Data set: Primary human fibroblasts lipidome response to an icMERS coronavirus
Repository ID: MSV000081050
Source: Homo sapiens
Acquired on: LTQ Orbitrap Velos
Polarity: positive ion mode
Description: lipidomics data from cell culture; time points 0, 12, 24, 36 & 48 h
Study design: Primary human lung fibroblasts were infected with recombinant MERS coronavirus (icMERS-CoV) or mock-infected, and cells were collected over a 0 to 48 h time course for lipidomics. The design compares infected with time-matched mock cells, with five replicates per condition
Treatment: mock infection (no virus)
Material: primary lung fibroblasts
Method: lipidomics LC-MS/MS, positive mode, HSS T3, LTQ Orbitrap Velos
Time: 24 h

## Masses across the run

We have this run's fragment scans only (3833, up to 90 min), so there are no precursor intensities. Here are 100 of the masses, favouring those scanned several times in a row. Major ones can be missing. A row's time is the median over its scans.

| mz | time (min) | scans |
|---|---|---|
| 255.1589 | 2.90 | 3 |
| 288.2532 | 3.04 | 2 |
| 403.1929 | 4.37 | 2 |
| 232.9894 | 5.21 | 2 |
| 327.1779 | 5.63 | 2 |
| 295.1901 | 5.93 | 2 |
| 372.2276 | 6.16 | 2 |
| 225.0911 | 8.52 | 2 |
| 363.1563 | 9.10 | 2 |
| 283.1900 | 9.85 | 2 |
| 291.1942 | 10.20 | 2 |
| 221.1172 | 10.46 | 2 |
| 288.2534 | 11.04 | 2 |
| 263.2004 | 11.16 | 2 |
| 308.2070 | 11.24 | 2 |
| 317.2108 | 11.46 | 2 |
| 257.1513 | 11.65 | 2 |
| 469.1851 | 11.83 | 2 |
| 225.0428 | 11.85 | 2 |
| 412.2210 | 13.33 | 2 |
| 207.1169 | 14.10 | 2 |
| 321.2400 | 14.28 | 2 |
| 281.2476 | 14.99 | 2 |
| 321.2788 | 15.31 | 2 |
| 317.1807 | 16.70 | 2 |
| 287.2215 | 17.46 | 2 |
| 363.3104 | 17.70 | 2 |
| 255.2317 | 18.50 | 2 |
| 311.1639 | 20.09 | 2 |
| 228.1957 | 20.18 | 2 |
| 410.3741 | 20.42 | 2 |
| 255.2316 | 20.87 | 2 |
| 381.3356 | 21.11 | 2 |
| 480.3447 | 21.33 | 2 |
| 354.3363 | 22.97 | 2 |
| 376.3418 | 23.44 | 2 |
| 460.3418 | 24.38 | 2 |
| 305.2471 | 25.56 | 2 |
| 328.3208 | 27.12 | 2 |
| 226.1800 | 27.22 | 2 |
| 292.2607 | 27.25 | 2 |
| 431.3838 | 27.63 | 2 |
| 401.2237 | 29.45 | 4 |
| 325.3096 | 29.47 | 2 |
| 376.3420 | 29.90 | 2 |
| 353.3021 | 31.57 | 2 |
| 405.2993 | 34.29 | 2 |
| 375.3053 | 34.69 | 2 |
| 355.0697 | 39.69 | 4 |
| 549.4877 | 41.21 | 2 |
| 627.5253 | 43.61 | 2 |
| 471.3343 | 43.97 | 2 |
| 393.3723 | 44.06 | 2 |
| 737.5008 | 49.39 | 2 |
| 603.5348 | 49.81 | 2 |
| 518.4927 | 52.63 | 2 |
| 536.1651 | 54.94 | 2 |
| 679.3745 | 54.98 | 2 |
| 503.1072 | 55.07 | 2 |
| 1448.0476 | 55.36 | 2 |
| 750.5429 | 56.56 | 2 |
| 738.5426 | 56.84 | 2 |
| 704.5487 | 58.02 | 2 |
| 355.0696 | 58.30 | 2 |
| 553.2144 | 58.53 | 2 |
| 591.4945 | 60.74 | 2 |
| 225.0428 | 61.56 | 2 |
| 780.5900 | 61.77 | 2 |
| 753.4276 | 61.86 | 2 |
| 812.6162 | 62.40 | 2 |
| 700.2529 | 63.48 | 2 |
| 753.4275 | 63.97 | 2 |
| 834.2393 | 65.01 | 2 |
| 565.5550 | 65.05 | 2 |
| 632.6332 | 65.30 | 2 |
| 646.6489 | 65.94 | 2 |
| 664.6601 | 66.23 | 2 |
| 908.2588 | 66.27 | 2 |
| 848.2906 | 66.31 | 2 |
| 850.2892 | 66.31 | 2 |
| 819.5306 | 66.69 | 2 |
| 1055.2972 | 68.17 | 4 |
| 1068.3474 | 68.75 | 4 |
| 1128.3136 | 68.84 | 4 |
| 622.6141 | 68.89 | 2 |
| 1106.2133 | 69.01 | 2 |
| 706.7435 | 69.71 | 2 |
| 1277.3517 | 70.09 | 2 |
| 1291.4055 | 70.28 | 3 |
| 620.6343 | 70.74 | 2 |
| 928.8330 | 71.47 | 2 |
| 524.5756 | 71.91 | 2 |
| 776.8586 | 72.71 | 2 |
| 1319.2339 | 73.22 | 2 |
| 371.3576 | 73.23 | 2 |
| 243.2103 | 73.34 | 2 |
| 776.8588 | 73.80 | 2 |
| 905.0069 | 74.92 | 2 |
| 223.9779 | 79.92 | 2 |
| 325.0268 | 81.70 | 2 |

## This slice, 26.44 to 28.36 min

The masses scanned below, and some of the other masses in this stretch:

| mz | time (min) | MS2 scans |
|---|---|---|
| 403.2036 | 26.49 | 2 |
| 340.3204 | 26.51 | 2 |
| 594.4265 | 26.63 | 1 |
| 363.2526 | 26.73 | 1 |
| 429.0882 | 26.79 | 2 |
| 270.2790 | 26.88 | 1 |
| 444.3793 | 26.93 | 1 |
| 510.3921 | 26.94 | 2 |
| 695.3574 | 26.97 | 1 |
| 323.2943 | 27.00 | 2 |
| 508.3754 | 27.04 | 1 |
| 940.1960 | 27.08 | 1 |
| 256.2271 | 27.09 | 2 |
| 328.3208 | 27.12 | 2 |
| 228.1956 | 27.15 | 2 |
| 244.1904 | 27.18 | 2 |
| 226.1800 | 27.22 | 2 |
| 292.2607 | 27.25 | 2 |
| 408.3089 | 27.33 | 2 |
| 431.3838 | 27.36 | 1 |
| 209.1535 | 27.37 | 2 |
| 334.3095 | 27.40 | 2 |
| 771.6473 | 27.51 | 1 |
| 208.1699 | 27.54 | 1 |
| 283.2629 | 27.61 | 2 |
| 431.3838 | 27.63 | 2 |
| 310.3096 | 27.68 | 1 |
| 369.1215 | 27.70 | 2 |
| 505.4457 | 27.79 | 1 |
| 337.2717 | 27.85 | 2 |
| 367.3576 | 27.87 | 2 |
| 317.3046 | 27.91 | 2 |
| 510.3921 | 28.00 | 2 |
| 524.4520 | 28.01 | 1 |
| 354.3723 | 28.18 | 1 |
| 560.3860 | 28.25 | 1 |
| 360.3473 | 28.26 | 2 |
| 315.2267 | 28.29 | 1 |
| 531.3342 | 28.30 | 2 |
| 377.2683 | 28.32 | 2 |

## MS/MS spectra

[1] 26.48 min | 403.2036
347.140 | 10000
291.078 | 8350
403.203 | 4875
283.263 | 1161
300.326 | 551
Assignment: Best ion formula, uncertain: C23H32O4P+.
Peak assignments:
291.078: C15H16O4P+
347.140: C19H24O4P+
403.203: precursor
Possible structures for C23H31O4P [M+H]+ (probability):
Cc1cc2c(c(C(C)(C)C)c1)OP(=O)(O)Oc1c(cc(C)cc1C(C)(C)C)C2, p=16%
something else, p=84%

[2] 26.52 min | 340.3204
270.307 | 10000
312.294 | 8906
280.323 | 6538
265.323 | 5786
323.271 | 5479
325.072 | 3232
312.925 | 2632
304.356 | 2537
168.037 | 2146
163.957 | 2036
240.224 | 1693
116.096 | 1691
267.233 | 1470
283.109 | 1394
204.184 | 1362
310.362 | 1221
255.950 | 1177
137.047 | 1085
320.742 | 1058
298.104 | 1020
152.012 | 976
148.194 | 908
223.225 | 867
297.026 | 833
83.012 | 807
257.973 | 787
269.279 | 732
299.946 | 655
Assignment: Best ion formula, uncertain: C21H42NO2+. Much of the strong signal is not assigned to this ion.

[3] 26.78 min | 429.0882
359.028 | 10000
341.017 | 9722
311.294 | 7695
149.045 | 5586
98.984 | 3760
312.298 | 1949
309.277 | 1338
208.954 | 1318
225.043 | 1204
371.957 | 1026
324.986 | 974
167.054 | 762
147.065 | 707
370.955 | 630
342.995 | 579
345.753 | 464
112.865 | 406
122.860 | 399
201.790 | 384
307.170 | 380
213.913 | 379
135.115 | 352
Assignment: Likely siloxane background ion.

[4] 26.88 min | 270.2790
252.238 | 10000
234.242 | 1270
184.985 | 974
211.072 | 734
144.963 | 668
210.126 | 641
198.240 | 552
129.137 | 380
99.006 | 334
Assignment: Best ion formula, uncertain: C17H36NO+. Much of the strong signal is not assigned to this ion.

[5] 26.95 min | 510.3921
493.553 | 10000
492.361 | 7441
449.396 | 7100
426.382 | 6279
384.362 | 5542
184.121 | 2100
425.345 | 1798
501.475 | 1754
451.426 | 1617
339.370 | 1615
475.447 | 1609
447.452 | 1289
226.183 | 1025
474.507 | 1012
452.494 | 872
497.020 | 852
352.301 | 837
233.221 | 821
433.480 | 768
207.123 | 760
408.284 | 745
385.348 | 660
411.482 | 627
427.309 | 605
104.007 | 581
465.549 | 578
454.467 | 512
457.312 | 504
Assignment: The ion is C26H57NO6P+. A better scan would help confirm this.

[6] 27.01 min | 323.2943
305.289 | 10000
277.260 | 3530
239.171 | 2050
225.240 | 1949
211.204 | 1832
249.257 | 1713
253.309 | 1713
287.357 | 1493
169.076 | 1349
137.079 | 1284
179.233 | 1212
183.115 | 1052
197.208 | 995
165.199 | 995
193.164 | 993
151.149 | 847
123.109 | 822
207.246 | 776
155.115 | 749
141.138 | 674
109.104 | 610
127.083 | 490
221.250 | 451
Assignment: Best ion formula, uncertain: C21H39O2+. Much of the strong signal is not assigned to this ion.

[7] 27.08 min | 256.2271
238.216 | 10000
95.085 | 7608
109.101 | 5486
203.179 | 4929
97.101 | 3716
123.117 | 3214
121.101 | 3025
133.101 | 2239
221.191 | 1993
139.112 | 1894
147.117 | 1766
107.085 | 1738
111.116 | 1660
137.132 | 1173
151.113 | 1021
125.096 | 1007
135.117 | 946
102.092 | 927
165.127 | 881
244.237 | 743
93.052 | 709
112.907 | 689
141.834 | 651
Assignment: The ion is C15H30NO2+.
Peak assignments:
95.085: C7H11+
97.101: C7H13+
102.092: C5H12NO+
107.085: C8H11+
109.101: C8H13+
111.116: C8H15+
121.101: C9H13+
123.117: C9H15+
125.096: C8H13O+
133.101: C10H13+
135.117: C10H15+
137.132: C10H17+
139.112: C9H15O+
203.179: C15H23+
238.216: C15H28NO+

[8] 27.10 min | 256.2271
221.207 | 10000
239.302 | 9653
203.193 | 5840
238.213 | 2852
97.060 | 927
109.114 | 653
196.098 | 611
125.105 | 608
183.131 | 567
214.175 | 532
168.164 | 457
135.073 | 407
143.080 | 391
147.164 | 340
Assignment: Best ion formula, uncertain: C15H30NO2+. Much of the strong signal is not assigned to this ion.

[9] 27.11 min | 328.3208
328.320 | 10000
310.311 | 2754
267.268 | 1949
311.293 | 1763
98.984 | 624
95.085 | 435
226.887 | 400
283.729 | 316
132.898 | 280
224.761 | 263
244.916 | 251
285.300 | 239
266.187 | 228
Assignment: [M+H]+ of C20H41NO2; a weak lead is NAE 18:0, CCCCCCCCCCCCCCCCCC(=O)NCCO or something close to it.
Peak assignments:
95.085: C7H11+
267.268: C18H35O+
310.311: C20H40NO+
311.293: C20H39O2+
328.320: precursor
Possible structures for C20H41NO2 [M+H]+ (probability):
NAE 18:0, CCCCCCCCCCCCCCCCCC(=O)NCCO, p=39%
something else, p=61%

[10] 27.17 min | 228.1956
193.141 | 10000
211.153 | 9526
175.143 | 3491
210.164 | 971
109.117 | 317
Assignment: The ion is C13H26NO2+. A better scan would help confirm this. Much of the strong signal is not assigned to this ion.

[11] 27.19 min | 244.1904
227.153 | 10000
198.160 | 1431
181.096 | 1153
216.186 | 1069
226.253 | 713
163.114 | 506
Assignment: Best ion formula, uncertain: C13H26NO3+. A better scan would help confirm this.

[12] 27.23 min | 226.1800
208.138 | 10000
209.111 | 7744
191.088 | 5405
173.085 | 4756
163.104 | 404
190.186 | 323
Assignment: The ion is C13H24NO2+. A better scan would help confirm this. Much of the strong signal is not assigned to this ion.

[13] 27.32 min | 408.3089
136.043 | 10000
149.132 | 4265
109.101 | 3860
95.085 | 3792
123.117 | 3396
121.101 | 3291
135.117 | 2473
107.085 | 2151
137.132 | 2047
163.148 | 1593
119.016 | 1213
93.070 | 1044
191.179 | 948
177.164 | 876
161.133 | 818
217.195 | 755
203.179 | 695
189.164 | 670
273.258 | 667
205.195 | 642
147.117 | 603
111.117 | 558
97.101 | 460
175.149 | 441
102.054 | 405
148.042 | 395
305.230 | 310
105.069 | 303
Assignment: Fragments with one fitting formula: 163.148 C12H19+, 161.133 C12H17+, 149.132 C11H17+, 147.117 C11H15+, 137.132 C10H17+, 135.117 C10H15+, 123.117 C9H15+, 121.101 C9H13+, 111.117 C8H15+, 109.101 C8H13+, 107.085 C8H11+, 95.085 C7H11+, 93.070 C7H9+. No confident formula. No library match.

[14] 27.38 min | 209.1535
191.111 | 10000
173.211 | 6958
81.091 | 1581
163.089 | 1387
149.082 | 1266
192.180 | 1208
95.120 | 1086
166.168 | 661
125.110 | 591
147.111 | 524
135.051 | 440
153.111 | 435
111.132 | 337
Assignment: The ion is C13H21O2+. A better scan would help confirm this. Much of the strong signal is not assigned to this ion.

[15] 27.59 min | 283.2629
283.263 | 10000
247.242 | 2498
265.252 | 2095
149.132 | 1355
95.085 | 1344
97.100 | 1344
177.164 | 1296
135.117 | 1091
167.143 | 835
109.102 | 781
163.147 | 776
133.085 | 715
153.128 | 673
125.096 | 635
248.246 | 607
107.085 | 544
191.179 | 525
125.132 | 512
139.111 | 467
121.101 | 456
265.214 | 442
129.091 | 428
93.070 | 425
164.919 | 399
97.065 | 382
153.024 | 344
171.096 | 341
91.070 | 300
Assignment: C18H35O2+; most likely C18H34O2 as [M+H]+. No structure assigned. Class: Fatty Acyls.
Peak assignments:
93.070: C7H9+
95.085: C7H11+
97.065: C6H9O+
97.100: C7H13+
107.085: C8H11+
109.102: C8H13+
121.101: C9H13+
125.096: C8H13O+
125.132: C9H17+
129.091: C7H13O2+
135.117: C10H15+
139.111: C9H15O+
149.132: C11H17+
153.128: C10H17O+
167.143: C11H19O+
247.242: C18H31+
265.252: C18H33O+
283.263: precursor

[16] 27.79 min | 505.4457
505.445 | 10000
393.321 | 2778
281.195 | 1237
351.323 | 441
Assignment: Formula candidates: C29H61O6+ 0.81. Top candidate: [M+H]+ of C29H60O6. Assuming C29H61O6+: peaks explained: 393.321 C21H45O6+, 281.195 C13H29O6+. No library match.

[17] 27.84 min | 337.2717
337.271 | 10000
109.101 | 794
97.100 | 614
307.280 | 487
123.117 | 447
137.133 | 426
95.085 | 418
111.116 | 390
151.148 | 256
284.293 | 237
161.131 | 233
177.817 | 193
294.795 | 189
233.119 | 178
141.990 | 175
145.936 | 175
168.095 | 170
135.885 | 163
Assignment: Fragments with one fitting formula: 151.148 C11H19+, 137.133 C10H17+, 123.117 C9H15+, 111.116 C8H15+, 109.101 C8H13+, 97.100 C7H13+, 95.085 C7H11+. No confident formula. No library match.

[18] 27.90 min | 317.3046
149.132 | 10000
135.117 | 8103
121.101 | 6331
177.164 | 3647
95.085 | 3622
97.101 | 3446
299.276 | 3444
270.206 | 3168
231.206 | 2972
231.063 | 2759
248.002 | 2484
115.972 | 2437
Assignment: Best ion formula, uncertain: C19H41O3+.
Peak assignments:
95.085: C7H11+
97.101: C7H13+
121.101: C9H13+
135.117: C10H15+
149.132: C11H17+

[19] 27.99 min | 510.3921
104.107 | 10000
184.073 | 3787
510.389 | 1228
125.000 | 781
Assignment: Probably LPC O-18:0, C26H56NO6P, as [M+H]+.
Peak assignments:
104.107: C5H14NO+
125.000: C2H6O4P+
184.073: C5H15NO4P+
510.389: precursor

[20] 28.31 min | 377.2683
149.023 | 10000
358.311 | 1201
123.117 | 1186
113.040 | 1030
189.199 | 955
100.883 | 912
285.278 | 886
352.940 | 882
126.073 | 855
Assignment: Formula candidates: C23H37O4+ 0.68. Assuming C23H37O4+: assigned ions: 149.023 C8H5O3+, 123.117 C9H15+. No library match.

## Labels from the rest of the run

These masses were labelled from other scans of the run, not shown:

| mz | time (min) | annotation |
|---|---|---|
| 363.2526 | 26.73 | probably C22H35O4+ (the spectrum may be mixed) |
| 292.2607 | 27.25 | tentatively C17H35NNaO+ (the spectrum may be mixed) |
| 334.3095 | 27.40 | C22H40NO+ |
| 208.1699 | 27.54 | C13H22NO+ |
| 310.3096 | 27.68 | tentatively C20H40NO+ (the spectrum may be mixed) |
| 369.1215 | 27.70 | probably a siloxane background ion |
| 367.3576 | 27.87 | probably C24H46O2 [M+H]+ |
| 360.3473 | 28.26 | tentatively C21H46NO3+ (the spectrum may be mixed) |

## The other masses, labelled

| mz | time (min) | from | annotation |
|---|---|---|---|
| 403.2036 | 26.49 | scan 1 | tentatively C23H32O4P+ |
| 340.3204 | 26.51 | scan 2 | tentatively C21H42NO2+ (the spectrum may be mixed) |
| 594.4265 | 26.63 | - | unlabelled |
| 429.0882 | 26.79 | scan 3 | probably a siloxane background ion |
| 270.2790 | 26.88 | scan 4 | tentatively C17H36NO+ (the spectrum may be mixed) |
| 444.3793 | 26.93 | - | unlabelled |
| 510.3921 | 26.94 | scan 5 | probably C26H57NO6P+ |
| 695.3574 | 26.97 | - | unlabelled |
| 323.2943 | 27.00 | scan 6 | tentatively C21H39O2+ (the spectrum may be mixed) |
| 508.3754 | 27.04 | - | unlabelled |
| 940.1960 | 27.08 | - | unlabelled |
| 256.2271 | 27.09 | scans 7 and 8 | C15H30NO2+ |
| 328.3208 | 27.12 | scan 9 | tentatively NAE 18:0 or an isomer, C20H41NO2 [M+H]+ |
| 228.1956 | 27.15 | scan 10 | probably C13H26NO2+ (the spectrum may be mixed) |
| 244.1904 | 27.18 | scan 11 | tentatively C13H26NO3+ |
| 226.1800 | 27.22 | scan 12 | probably C13H24NO2+ (the spectrum may be mixed) |
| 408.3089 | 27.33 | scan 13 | unlabelled |
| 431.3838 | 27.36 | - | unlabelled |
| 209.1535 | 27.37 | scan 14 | probably C13H21O2+ (the spectrum may be mixed) |
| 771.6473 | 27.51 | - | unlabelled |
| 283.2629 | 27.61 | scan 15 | probably C18H34O2 [M+H]+ |
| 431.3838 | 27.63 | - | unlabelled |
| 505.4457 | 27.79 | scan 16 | unlabelled |
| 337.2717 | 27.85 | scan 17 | unlabelled |
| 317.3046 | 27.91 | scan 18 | tentatively C19H41O3+ |
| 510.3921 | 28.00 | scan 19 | likely LPC O-18:0, C26H56NO6P [M+H]+ |
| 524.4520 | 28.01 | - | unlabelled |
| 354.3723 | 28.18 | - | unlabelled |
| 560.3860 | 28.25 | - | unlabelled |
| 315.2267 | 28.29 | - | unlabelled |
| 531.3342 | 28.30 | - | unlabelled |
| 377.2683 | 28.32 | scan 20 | unlabelled |